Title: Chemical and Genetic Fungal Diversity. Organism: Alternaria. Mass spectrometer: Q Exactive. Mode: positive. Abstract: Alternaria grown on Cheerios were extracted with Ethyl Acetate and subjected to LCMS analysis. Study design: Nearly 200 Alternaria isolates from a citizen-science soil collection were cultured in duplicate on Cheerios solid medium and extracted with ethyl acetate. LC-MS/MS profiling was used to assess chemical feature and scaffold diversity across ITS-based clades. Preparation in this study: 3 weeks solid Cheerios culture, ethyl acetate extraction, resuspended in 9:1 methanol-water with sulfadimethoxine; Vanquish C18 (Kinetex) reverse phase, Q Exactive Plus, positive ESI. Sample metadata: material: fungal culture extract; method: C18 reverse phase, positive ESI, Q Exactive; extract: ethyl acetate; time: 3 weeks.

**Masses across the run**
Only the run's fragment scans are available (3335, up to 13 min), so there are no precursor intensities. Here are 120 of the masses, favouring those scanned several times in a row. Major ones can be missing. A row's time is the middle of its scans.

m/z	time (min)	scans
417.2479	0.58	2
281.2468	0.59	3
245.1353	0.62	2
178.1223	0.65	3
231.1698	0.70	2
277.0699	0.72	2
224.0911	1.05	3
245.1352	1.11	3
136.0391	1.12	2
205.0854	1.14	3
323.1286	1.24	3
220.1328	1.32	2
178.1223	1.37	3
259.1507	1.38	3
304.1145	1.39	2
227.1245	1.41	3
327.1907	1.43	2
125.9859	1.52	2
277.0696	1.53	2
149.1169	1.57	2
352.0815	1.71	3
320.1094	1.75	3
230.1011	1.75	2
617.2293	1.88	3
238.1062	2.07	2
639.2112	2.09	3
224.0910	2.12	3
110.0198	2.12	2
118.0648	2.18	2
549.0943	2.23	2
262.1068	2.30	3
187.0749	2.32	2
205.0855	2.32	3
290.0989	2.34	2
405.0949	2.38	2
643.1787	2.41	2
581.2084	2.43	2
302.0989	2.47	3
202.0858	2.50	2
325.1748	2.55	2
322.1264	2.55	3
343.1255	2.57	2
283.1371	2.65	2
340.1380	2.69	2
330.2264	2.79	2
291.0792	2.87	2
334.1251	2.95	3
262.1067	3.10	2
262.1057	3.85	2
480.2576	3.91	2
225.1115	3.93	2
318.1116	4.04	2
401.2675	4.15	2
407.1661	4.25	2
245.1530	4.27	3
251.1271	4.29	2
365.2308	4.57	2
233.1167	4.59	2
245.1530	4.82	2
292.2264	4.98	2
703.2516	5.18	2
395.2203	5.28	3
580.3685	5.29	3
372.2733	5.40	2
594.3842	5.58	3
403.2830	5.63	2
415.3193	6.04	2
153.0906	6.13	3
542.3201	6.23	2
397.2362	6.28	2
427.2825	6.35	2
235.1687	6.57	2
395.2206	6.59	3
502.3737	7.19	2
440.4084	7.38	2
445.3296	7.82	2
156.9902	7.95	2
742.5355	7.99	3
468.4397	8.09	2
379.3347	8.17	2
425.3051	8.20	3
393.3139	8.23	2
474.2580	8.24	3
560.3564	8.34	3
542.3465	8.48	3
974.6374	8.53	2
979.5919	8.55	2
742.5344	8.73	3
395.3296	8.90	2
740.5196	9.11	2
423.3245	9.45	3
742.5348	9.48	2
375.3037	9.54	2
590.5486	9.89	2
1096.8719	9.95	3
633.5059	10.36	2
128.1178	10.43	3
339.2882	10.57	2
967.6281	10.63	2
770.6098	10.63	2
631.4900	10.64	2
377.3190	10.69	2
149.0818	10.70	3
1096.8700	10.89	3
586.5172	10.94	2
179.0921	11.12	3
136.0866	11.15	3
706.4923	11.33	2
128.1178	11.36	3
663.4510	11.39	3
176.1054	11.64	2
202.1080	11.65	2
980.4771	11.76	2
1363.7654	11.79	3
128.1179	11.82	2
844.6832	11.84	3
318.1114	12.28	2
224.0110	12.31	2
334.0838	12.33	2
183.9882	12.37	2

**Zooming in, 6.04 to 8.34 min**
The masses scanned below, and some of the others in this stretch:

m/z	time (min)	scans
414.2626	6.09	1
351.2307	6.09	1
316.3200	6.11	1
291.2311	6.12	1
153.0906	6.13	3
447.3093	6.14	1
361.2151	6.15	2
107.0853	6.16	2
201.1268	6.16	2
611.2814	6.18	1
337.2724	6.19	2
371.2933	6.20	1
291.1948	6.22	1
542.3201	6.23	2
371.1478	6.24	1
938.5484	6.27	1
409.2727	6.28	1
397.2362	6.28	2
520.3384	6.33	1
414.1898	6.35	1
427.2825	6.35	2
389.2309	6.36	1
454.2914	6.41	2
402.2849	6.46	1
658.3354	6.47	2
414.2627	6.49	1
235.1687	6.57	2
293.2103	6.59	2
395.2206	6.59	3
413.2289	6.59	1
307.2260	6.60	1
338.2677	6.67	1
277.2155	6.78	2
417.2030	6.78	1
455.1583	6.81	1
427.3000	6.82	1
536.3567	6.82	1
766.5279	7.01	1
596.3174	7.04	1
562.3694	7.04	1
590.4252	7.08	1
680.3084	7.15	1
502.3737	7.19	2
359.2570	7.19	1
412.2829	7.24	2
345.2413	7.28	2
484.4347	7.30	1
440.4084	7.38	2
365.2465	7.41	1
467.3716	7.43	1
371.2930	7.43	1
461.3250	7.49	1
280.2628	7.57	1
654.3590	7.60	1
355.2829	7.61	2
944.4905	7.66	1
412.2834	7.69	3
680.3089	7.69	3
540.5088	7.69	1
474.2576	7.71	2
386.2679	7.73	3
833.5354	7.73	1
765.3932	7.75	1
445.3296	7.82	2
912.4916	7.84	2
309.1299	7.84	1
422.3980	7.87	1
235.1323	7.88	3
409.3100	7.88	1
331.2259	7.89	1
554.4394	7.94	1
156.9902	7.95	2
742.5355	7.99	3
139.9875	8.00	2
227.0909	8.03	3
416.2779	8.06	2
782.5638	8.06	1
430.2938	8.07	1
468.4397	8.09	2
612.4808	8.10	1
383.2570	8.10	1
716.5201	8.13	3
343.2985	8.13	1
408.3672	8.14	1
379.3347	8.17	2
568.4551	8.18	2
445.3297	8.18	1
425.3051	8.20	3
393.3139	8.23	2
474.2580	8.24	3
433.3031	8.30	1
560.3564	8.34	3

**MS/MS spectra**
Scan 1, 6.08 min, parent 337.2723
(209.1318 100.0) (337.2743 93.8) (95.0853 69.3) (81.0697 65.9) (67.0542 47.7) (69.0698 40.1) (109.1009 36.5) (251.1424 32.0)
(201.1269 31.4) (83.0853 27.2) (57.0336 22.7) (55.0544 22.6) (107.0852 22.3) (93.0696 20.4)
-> Composition C21H37O3+; not identified further. Estimated probability 0.98.
Fragment ions: 55.0544 = C4H7+; 57.0336 = C3H5O+; 67.0542 = C5H7+; 69.0698 = C5H9+; 81.0697 = C6H9+; 83.0853 = C6H11+; 93.0696 = C7H9+; 95.0853 = C7H11+; 107.0852 = C8H11+; 109.1009 = C8H13+; 337.2743 = precursor

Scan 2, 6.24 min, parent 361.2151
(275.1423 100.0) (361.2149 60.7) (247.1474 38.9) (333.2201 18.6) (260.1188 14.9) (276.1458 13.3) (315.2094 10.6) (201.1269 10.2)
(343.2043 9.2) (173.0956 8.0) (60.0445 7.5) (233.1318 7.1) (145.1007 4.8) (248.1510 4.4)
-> Composition C25H29O2+; not identified further. Estimated probability 0.96.
Fragment ions: 145.1007 = C11H13+; 173.0956 = C12H13O+; 201.1269 = C14H17O+; 233.1318 = C18H17+; 247.1474 = C19H19+; 260.1188 = C19H16O+•; 275.1423 = C20H19O+; 315.2094 = C24H27+; 333.2201 = C24H29O+; 343.2043 = C25H27O+; 361.2149 = precursor

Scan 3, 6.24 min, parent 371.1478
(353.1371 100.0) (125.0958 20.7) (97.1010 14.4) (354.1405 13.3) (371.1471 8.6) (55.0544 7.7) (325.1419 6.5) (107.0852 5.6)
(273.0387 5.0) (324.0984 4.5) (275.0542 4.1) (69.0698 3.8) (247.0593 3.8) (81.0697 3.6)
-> Composition C21H23O6+; not identified further. Estimated probability 0.99.
Fragment ions: 55.0544 = C4H7+; 97.1010 = C7H13+; 107.0852 = C8H11+; 125.0958 = C8H13O+; 273.0387 = C14H9O6+; 275.0542 = C14H11O6+; 325.1419 = C20H21O4+; 353.1371 = C21H21O5+; 371.1471 = precursor

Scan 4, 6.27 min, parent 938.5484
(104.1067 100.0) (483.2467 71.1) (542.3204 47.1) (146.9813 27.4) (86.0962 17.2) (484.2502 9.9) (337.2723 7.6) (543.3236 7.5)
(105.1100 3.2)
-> Ion formula probably C46H86NO14P2+. This ion alone may not settle the call. Estimated probability 0.67.
Fragment ions: 86.0962 = C5H12N+; 104.1067 = C5H14NO+; 337.2723 = C21H37O3+; 483.2467 = C18H45O10P2+

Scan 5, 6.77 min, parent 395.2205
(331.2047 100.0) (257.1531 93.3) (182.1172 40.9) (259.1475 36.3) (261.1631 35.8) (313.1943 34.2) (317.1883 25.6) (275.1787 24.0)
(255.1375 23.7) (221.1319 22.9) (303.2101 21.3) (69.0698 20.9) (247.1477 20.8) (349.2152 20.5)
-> Likely formula C25H30O4 ([M+H]+, ion C25H31O4+). Estimated probability 0.88.
Fragment ions: 69.0698 = C5H9+; 221.1319 = C17H17+; 247.1477 = C19H19+; 255.1375 = C17H19O2+; 257.1531 = C17H21O2+; 259.1475 = C20H19+; 261.1631 = C20H21+; 275.1787 = C21H23+; 303.2101 = C23H27+; 313.1943 = C24H25+; 317.1883 = C23H25O+; 331.2047 = C24H27O+; 349.2152 = C24H29O2+

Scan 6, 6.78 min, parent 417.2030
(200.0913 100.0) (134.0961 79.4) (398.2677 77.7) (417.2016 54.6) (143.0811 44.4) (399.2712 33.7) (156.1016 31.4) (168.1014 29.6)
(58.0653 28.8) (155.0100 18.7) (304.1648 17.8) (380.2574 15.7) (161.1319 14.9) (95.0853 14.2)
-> Ion formula probably C22H34KO5+. This ion alone may not settle the call. Some main peaks are unassigned, so the spectrum may be mixed.

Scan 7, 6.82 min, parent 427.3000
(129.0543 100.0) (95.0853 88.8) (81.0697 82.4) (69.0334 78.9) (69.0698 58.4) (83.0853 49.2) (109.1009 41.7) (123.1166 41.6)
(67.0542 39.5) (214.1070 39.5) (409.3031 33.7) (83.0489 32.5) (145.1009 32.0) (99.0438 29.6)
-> Low-mass fragments fit 145.1009 C11H13+, 129.0543 C6H9O3+, 123.1166 C9H15+, 109.1009 C8H13+, 99.0438 C5H7O2+, 95.0853 C7H11+, 83.0853 C6H11+, 83.0489 C5H7O+, 81.0697 C6H9+, 69.0698 C5H9+, 69.0334 C4H5O+, 67.0542 C5H7+. Formula: undetermined. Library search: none.

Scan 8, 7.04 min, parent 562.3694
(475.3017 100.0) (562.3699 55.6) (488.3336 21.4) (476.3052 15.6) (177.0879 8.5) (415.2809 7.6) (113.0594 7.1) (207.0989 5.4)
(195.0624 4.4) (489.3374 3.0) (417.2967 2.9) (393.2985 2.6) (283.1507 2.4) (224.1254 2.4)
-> Ion formula probably C30H53NNaO7+. Estimated probability 0.67.
Fragment ions: 113.0594 = C6H9O2+; 177.0879 = C9H14NaO2+; 195.0624 = C8H12NaO4+; 207.0989 = C10H16NaO3+; 415.2809 = C24H40NaO4+; 475.3017 = C26H44NaO6+; 488.3336 = C27H47NNaO5+; 562.3699 = precursor

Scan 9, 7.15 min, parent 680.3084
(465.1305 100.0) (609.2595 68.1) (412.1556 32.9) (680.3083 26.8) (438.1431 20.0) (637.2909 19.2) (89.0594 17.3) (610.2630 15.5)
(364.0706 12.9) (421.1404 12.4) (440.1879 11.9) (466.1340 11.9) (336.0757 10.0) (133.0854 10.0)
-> Low-mass fragments fit 133.0854 C6H13O3+, 89.0594 C4H9O2+. Often a marker: 89.0594 (polyethylene glycol unit); isomers are possible. Formula: undetermined. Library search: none.

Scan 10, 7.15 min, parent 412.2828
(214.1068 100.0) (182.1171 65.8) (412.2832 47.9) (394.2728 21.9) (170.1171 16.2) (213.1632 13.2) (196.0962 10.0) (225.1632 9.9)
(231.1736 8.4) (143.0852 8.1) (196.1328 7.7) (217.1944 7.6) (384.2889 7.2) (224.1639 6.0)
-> Composition C26H38NO3+; not identified further. Estimated probability 0.99.
Fragment ions: 143.0852 = C11H11+; 170.1171 = C9H16NO2+; 182.1171 = C10H16NO2+; 196.0962 = C10H14NO3+; 196.1328 = C11H18NO2+; 213.1632 = C16H21+; 217.1944 = C16H25+; 224.1639 = C13H22NO2+; 225.1632 = C17H21+; 231.1736 = C16H23O+; 384.2889 = C25H38NO2+; 394.2728 = C26H36NO2+; 412.2832 = precursor

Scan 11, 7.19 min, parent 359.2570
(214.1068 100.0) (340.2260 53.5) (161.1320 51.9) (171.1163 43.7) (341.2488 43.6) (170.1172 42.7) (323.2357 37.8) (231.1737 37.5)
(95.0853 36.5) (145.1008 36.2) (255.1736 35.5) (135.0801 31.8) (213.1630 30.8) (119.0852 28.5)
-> Likely formula C23H34O3 ([M+H]+, ion C23H35O3+). Estimated probability 0.84.
Possible structures for C23H34O3 [M+H]+ (probability): 39% CC=C(C)C1C(C=CC=C(C)C(C)=O)C2CCC(C)(O)CC2C2OC21C; 12% CCC1=CC2C3C(C)(C)C3(C)C(C)C(C)C2(O)C2C=C(C)C(=O)C2(O)C1; 4% C=CC1CCC2C3=CCCC(O)(CC4C5COC5CCC4C2O1)C3(C)C; 4% CC=C(C)C1C(C=CC=C(C)C(C)O)C2CC3OC3(C)CC2C2OC21C (in silico); 41% none of these
Fragment ions: 95.0853 = C7H11+; 119.0852 = C9H11+; 135.0801 = C9H11O+; 145.1008 = C11H13+; 161.1320 = C12H17+; 171.1163 = C13H15+; 213.1630 = C16H21+; 231.1737 = C16H23O+; 255.1736 = C18H23O+; 323.2357 = C23H31O+

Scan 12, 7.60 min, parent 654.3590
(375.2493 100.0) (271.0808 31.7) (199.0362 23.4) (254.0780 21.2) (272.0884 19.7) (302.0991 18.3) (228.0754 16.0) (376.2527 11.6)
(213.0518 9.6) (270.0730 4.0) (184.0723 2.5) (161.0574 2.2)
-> Tentative formulas, best first: C35H53NNaO9+, score 0.18. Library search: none.

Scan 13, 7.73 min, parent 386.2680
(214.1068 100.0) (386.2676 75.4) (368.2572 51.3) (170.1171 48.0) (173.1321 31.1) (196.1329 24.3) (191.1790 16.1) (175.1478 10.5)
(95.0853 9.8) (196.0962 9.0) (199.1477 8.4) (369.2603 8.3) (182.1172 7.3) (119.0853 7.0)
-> Likely formula C24H35NO3 ([M+H]+, ion C24H36NO3+). Estimated probability 0.92.
Fragment ions: 95.0853 = C7H11+; 119.0853 = C9H11+; 170.1171 = C9H16NO2+; 173.1321 = C13H17+; 175.1478 = C13H19+; 182.1172 = C10H16NO2+; 191.1790 = C14H23+; 196.0962 = C10H14NO3+; 196.1329 = C11H18NO2+; 199.1477 = C15H19+; 368.2572 = C24H34NO2+; 386.2676 = precursor

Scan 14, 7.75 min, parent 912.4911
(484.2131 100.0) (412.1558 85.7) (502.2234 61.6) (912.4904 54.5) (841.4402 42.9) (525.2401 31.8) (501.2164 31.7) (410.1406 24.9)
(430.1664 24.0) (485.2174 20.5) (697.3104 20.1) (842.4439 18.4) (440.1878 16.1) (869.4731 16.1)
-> Formula: undetermined. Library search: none.

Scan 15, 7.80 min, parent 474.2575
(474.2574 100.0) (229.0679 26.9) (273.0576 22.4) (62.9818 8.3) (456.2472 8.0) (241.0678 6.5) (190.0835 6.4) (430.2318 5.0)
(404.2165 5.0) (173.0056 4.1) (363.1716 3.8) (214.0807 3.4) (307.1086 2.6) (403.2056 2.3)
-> Ion formula probably C21H42NNaO7P+. The call may need more than this one scan.

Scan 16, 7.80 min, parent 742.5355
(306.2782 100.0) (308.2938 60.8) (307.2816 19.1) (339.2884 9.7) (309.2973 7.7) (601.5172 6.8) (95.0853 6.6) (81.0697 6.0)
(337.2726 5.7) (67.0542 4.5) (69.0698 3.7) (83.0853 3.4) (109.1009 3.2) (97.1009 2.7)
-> Tentatively LNAPE 18:1/N-18:2, CCCCCC=CCC=CCCCCCCCC(=O)NCCOP(=O)(O)OCC(O)COC(=O)CCCCCCCC=CCCCCCCCC or a related isomer (C41H76NO8P, [M+H]+). Estimated probability 0.56. Likely class: Glycerophospholipids.
Fragment ions: 67.0542 = C5H7+; 81.0697 = C6H9+; 95.0853 = C7H11+; 306.2782 = C20H36NO+; 308.2938 = C20H38NO+; 337.2726 = C21H37O3+; 339.2884 = C21H39O3+; 601.5172 = C39H69O4+

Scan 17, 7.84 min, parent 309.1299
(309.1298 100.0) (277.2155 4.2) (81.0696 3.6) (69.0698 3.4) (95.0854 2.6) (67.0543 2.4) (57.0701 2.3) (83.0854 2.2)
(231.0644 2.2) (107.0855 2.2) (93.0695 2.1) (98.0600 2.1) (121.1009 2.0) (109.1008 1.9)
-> Likely formula C14H22O6 ([M+Na]+, ion C14H22NaO6+). Estimated probability 0.71.
Fragment ions: 57.0701 = C4H9+; 67.0543 = C5H7+; 69.0698 = C5H9+; 81.0696 = C6H9+; 83.0854 = C6H11+; 93.0695 = C7H9+; 95.0854 = C7H11+; 107.0855 = C8H11+; 109.1008 = C8H13+; 121.1009 = C9H13+; 309.1298 = precursor

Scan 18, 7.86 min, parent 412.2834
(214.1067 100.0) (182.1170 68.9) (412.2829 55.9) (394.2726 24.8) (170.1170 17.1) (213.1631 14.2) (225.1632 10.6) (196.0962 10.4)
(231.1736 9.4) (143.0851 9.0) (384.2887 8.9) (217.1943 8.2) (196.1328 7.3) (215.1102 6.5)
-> Composition C26H38NO3+; not identified further. Estimated probability 0.99. Likely class: Prenol lipids.
Fragment ions: 143.0851 = C11H11+; 170.1170 = C9H16NO2+; 182.1170 = C10H16NO2+; 196.0962 = C10H14NO3+; 196.1328 = C11H18NO2+; 213.1631 = C16H21+; 217.1943 = C16H25+; 225.1632 = C17H21+; 231.1736 = C16H23O+; 384.2887 = C25H38NO2+; 394.2726 = C26H36NO2+; 412.2829 = precursor

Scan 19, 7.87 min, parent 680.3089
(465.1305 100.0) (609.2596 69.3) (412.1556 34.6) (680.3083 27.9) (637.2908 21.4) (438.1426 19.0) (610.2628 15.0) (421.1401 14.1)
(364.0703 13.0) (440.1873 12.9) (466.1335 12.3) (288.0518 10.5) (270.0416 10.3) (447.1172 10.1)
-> Formula: undetermined. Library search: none.

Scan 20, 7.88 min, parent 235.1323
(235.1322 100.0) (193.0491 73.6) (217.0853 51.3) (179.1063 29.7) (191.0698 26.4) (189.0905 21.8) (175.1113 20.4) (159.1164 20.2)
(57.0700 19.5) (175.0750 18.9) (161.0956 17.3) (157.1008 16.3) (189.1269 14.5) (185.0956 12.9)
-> Composition C14H19O3+; not identified further. Estimated probability 1.00.
Possible structures for C14H18O3 [M+H]+ (probability): 7% CC=C(C)C=C(C)c1oc(=O)cc(OC)c1C; 4% Phomenin B, CC=C(C)C=C(C)c1cc(OC)c(C)c(=O)o1; 89% none of these
Fragment ions: 57.0700 = C4H9+; 157.1008 = C12H13+; 159.1164 = C12H15+; 161.0956 = C11H13O+; 175.0750 = C11H11O2+; 175.1113 = C12H15O+; 179.1063 = C11H15O2+; 185.0956 = C13H13O+; 189.0905 = C12H13O2+; 189.1269 = C13H17O+; 191.0698 = C11H11O3+; 235.1322 = precursor

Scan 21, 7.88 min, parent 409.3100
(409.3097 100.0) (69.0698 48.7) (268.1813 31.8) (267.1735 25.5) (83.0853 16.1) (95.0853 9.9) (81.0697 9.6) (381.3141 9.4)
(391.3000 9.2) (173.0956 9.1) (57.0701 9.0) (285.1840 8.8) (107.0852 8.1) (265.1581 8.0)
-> Ion formula probably C28H41O2+. Estimated probability 0.81.
Fragment ions: 57.0701 = C4H9+; 69.0698 = C5H9+; 81.0697 = C6H9+; 83.0853 = C6H11+; 95.0853 = C7H11+; 107.0852 = C8H11+; 173.0956 = C12H13O+; 265.1581 = C19H21O+; 267.1735 = C19H23O+; 268.1813 = C19H24O+•; 285.1840 = C19H25O2+; 381.3141 = C27H41O+; 409.3097 = precursor

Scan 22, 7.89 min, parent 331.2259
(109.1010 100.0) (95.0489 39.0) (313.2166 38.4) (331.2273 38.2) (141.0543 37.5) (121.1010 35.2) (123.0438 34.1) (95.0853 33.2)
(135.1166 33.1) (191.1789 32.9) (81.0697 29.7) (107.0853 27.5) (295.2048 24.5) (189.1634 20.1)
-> Likely formula C21H30O3 ([M+H]+, ion C21H31O3+). Estimated probability 0.89. Likely class: Prenol lipids.
Fragment ions: 81.0697 = C6H9+; 95.0489 = C6H7O+; 95.0853 = C7H11+; 107.0853 = C8H11+; 109.1010 = C8H13+; 121.1010 = C9H13+; 123.0438 = C7H7O2+; 135.1166 = C10H15+; 141.0543 = C7H9O3+; 189.1634 = C14H21+; 191.1789 = C14H23+; 295.2048 = C21H27O+; 331.2273 = precursor

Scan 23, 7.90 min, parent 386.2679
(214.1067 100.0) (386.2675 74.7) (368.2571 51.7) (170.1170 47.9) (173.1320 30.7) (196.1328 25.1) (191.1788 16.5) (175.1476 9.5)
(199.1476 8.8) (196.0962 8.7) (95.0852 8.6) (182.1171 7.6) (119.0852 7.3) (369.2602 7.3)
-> Likely formula C24H35NO3 ([M+H]+, ion C24H36NO3+). Estimated probability 0.92.
Fragment ions: 95.0852 = C7H11+; 119.0852 = C9H11+; 170.1170 = C9H16NO2+; 173.1320 = C13H17+; 175.1476 = C13H19+; 182.1171 = C10H16NO2+; 191.1788 = C14H23+; 196.0962 = C10H14NO3+; 196.1328 = C11H18NO2+; 199.1476 = C15H19+; 368.2571 = C24H34NO2+; 386.2675 = precursor

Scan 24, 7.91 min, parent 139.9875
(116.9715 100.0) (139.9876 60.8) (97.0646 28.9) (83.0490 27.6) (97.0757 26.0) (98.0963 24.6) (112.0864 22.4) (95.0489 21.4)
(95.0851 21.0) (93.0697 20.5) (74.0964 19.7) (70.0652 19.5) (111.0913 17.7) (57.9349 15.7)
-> Formula: undetermined. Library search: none.

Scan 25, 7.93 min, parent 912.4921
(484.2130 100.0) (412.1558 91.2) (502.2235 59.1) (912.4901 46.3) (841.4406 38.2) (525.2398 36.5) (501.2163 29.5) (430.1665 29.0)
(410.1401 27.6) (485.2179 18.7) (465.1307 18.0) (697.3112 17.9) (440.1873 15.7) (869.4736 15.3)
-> Formula: undetermined. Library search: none.

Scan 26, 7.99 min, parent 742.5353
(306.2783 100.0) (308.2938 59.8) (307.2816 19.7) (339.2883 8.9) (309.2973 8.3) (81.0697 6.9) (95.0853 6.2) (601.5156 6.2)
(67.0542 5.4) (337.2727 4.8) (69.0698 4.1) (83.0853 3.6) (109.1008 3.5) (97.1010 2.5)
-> Tentatively LNAPE 18:1/N-18:2, CCCCCC=CCC=CCCCCCCCC(=O)NCCOP(=O)(O)OCC(O)COC(=O)CCCCCCCC=CCCCCCCCC or a related isomer (C41H76NO8P, [M+H]+). Estimated probability 0.56. Likely class: Glycerophospholipids.
Fragment ions: 67.0542 = C5H7+; 69.0698 = C5H9+; 81.0697 = C6H9+; 95.0853 = C7H11+; 306.2783 = C20H36NO+; 308.2938 = C20H38NO+; 337.2727 = C21H37O3+; 339.2883 = C21H39O3+; 601.5156 = C39H69O4+

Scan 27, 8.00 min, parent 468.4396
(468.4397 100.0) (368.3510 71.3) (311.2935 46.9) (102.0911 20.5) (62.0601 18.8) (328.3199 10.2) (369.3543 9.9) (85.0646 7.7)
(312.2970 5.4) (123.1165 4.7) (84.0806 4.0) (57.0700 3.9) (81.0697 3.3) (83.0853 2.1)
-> Likely CCCCCCCCCCCCCCCCCC(=O)OCCN1C(C)(C)CC(O)CC1(C)C or a close isomer (C29H57NO3, [M+H]+). Estimated probability 0.71. Likely class: Fatty Acyls.
Fragment ions: 57.0700 = C4H9+; 62.0601 = C2H8NO+; 81.0697 = C6H9+; 84.0806 = C5H10N+; 85.0646 = C5H9O+; 102.0911 = C5H12NO+; 123.1165 = C9H15+; 311.2935 = C20H39O2+; 328.3199 = C20H42NO2+; 368.3510 = C23H46NO2+; 468.4397 = precursor

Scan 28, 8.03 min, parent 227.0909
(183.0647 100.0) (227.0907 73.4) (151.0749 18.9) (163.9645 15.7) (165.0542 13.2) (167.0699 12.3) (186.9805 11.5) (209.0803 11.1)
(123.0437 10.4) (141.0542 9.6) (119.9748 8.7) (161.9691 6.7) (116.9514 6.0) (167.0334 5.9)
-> Likely formula C11H14O5 ([M+H]+, ion C11H15O5+). Estimated probability 0.95.
Possible structures for C11H14O5 [M+H]+ (probability): 26% pyrenocine B, COc1cc(=O)oc(C)c1C(=O)CC(C)O; 6% Cc1c(O)c2c(oc1=O)C(C)(O)C(C)OC2; 5% 1-(3-acetyl-5-methoxyfuran-2-yl)-3-hydroxybutan-1-one, COc1cc(C(C)=O)c(C(=O)CC(C)O)o1; 4% Isochlamydosporol, COc1cc(=O)oc2c1C(O)OC(C)C2C; 59% none of these
Fragment ions: 123.0437 = C7H7O2+; 141.0542 = C7H9O3+; 151.0749 = C9H11O2+; 165.0542 = C9H9O3+; 167.0334 = C8H7O4+; 167.0699 = C9H11O3+; 183.0647 = C9H11O4+; 209.0803 = C11H13O4+; 227.0907 = precursor

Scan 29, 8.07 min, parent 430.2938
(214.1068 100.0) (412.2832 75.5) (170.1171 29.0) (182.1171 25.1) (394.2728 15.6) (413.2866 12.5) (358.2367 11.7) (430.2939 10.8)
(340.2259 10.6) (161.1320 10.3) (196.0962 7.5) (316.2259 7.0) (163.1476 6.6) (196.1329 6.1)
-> Level 2: C26H39NO4 | [M+H]+ | CCC(C)c1c(O)c(C(=O)C2C3C(C)CC(C)CC3C=CC2C2(C)OC2C)c(O)n1C.
Fragment ions: 161.1320 = C12H17+; 163.1476 = C12H19+; 170.1171 = C9H16NO2+ (piece *c1c(O)c(C(C)CC)n(C)c1O); 182.1171 = C10H16NO2+; 196.0962 = C10H14NO3+ (piece *C(=O)c1c(O)c(C(C)CC)n(C)c1O); 196.1329 = C11H18NO2+; 214.1068 = C10H16NO4+; 316.2259 = C20H30NO2+; 340.2259 = C22H30NO2+; 358.2367 = C22H32NO3+ (piece *C1C=CC2CC(C)CC(C)C2C1C(=O)c1c(O)c(C(C)CC)n(C)c1O); 394.2728 = C26H36NO2+; 412.2832 = C26H38NO3+; 430.2939 = precursor

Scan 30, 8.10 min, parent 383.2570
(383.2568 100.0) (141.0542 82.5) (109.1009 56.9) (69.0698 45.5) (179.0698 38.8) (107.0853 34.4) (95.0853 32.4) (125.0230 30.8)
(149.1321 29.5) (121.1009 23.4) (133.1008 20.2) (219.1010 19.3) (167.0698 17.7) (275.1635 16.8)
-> Composition C25H35O3+; not identified further. Estimated probability 0.95.
Fragment ions: 69.0698 = C5H9+; 95.0853 = C7H11+; 107.0853 = C8H11+; 109.1009 = C8H13+; 121.1009 = C9H13+; 125.0230 = C6H5O3+; 133.1008 = C10H13+; 141.0542 = C7H9O3+; 149.1321 = C11H17+; 167.0698 = C9H11O3+; 179.0698 = C10H11O3+; 219.1010 = C13H15O3+; 275.1635 = C17H23O3+; 383.2568 = precursor

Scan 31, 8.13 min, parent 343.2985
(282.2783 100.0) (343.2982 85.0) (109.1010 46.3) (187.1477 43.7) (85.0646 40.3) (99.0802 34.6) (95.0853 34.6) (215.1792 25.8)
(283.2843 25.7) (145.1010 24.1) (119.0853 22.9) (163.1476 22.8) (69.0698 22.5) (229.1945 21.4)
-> Low-mass fragments fit 163.1476 C12H19+, 145.1010 C11H13+, 119.0853 C9H11+, 109.1010 C8H13+, 99.0802 C6H11O+, 95.0853 C7H11+, 85.0646 C5H9O+, 69.0698 C5H9+. Formula: undetermined. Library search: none.

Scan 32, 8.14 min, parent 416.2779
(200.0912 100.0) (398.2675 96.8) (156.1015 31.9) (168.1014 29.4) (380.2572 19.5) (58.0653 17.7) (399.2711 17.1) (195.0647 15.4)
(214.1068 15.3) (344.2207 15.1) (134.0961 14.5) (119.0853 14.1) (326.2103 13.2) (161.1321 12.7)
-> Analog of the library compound (CCC(C)c1c(O)c(C(=O)C2C3C(C)CC(C)CC3C=CC2C2(C)OC2C)c(O)n1C); mass difference -14.0157, -CH2. So [M+H]+ of C25H37NO4. Likely change: one CH2 fewer (demethylated form or lower homolog). The scaffold is a hypothesis.
Fragment ions: 119.0853 = C9H11+; 156.1015 = C8H14NO2+; 161.1321 = C12H17+; 168.1014 = C9H14NO2+; 200.0912 = C9H14NO4+; 214.1068 = C10H16NO4+; 326.2103 = C21H28NO2+; 344.2207 = C21H30NO3+; 380.2572 = C25H34NO2+; 398.2675 = C25H36NO3+

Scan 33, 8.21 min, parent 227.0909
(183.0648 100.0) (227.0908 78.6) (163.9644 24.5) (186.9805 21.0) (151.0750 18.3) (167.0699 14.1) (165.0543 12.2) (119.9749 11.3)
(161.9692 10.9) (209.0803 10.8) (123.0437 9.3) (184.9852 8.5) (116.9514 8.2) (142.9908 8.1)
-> Likely formula C11H14O5 ([M+H]+, ion C11H15O5+). Estimated probability 0.96.
Possible structures for C11H14O5 [M+H]+ (probability): 26% pyrenocine B, COc1cc(=O)oc(C)c1C(=O)CC(C)O; 6% Cc1c(O)c2c(oc1=O)C(C)(O)C(C)OC2; 5% 1-(3-acetyl-5-methoxyfuran-2-yl)-3-hydroxybutan-1-one, COc1cc(C(C)=O)c(C(=O)CC(C)O)o1; 4% Isochlamydosporol, COc1cc(=O)oc2c1C(O)OC(C)C2C; 59% none of these
Fragment ions: 123.0437 = C7H7O2+; 151.0750 = C9H11O2+; 165.0543 = C9H9O3+; 167.0699 = C9H11O3+; 183.0648 = C9H11O4+; 209.0803 = C11H13O4+; 227.0908 = precursor

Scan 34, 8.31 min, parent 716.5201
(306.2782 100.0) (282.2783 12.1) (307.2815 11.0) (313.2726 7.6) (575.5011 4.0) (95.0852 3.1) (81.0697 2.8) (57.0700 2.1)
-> Composition C39H75NO8P+; not identified further. Estimated probability 0.96. Likely class: Glycerophospholipids.
Fragment ions: 282.2783 = C18H36NO+; 306.2782 = C20H36NO+; 313.2726 = C19H37O3+

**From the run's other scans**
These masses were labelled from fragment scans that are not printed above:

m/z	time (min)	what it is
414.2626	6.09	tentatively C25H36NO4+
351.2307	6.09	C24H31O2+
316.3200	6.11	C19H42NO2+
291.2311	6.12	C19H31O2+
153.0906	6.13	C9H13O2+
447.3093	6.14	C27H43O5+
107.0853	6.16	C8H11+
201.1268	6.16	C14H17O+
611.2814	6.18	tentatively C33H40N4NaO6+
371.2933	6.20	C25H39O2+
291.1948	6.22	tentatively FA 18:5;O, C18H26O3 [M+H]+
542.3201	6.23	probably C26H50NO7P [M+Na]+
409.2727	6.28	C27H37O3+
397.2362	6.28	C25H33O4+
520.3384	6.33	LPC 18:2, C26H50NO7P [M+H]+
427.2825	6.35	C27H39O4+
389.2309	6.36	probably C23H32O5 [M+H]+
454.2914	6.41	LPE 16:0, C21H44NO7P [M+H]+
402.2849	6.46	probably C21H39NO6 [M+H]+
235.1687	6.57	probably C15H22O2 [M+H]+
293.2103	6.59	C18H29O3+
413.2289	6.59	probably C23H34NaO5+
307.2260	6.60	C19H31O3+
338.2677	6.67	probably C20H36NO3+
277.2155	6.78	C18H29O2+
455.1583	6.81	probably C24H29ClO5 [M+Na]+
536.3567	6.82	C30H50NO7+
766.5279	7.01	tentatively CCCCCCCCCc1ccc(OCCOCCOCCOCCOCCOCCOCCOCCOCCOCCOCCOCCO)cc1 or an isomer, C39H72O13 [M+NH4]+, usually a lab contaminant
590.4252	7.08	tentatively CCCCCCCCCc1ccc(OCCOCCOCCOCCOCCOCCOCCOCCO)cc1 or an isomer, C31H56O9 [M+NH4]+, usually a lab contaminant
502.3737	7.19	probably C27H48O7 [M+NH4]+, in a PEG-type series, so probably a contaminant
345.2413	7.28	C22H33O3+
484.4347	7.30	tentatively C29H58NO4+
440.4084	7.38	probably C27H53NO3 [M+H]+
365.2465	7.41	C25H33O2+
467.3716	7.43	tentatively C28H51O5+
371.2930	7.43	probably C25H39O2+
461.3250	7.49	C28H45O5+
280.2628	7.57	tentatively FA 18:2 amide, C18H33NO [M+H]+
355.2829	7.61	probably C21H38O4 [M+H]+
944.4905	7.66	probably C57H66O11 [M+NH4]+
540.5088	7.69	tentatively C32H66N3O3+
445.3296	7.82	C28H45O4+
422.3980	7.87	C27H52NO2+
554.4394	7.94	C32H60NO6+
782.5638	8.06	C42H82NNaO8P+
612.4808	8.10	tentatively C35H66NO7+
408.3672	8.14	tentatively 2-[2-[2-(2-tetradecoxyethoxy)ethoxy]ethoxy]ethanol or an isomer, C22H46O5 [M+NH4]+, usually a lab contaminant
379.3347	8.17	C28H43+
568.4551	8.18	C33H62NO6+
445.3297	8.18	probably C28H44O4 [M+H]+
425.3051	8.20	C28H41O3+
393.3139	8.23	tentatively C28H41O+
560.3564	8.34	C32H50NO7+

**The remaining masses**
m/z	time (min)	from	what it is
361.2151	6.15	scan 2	C25H29O2+
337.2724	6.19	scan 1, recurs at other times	C21H37O3+ (perhaps background, or a peak's tail)
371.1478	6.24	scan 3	C21H23O6+
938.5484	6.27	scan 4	tentatively C46H86NO14P2+
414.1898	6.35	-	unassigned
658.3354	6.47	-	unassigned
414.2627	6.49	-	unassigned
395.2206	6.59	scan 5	probably C25H30O4 [M+H]+
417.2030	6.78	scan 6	tentatively C22H34KO5+ (the spectrum may be mixed)
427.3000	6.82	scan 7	unassigned
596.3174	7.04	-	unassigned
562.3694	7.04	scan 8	tentatively C30H53NNaO7+
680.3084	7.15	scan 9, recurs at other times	unassigned (perhaps background, or a peak's tail)
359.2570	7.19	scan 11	probably C23H34O3 [M+H]+
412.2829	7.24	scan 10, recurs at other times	C26H38NO3+ (perhaps background, or a peak's tail)
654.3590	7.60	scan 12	unassigned
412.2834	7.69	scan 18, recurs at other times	C26H38NO3+ (perhaps background, or a peak's tail)
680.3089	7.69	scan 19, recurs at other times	unassigned (perhaps background, or a peak's tail)
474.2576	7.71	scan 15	tentatively C21H42NNaO7P+
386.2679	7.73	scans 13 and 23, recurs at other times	probably C24H35NO3 [M+H]+ (perhaps background, or a peak's tail)
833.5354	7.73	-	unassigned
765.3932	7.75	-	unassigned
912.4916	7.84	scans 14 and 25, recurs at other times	unassigned (perhaps background, or a peak's tail)
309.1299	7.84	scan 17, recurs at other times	probably C14H22O6 [M+Na]+ (perhaps background, or a peak's tail)
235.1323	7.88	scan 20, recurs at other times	C14H19O3+ (perhaps background, or a peak's tail)
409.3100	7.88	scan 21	tentatively C28H41O2+
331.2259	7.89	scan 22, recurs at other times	probably C21H30O3 [M+H]+ (perhaps background, or a peak's tail)
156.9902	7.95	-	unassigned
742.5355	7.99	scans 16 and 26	tentatively LNAPE 18:1/N-18:2 or an isomer, C41H76NO8P [M+H]+
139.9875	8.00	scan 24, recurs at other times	unassigned (perhaps background, or a peak's tail)
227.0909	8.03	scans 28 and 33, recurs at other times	probably C11H14O5 [M+H]+ (perhaps background, or a peak's tail)
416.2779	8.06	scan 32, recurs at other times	probably C25H37NO4 [M+H]+ (perhaps background, or a peak's tail)
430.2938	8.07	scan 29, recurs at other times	putatively CCC(C)c1c(O)c(C(=O)C2C3C(C)CC(C)CC3C=CC2C2(C)OC2C)c(O)n1C, C26H39NO4 [M+H]+ (perhaps background, or a peak's tail)
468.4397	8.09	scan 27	likely CCCCCCCCCCCCCCCCCC(=O)OCCN1C(C)(C)CC(O)CC1(C)C or an isomer, C29H57NO3 [M+H]+, usually a lab contaminant
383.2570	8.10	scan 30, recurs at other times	C25H35O3+ (perhaps background, or a peak's tail)
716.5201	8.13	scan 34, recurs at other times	C39H75NO8P+ (perhaps background, or a peak's tail)
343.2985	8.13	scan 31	unassigned
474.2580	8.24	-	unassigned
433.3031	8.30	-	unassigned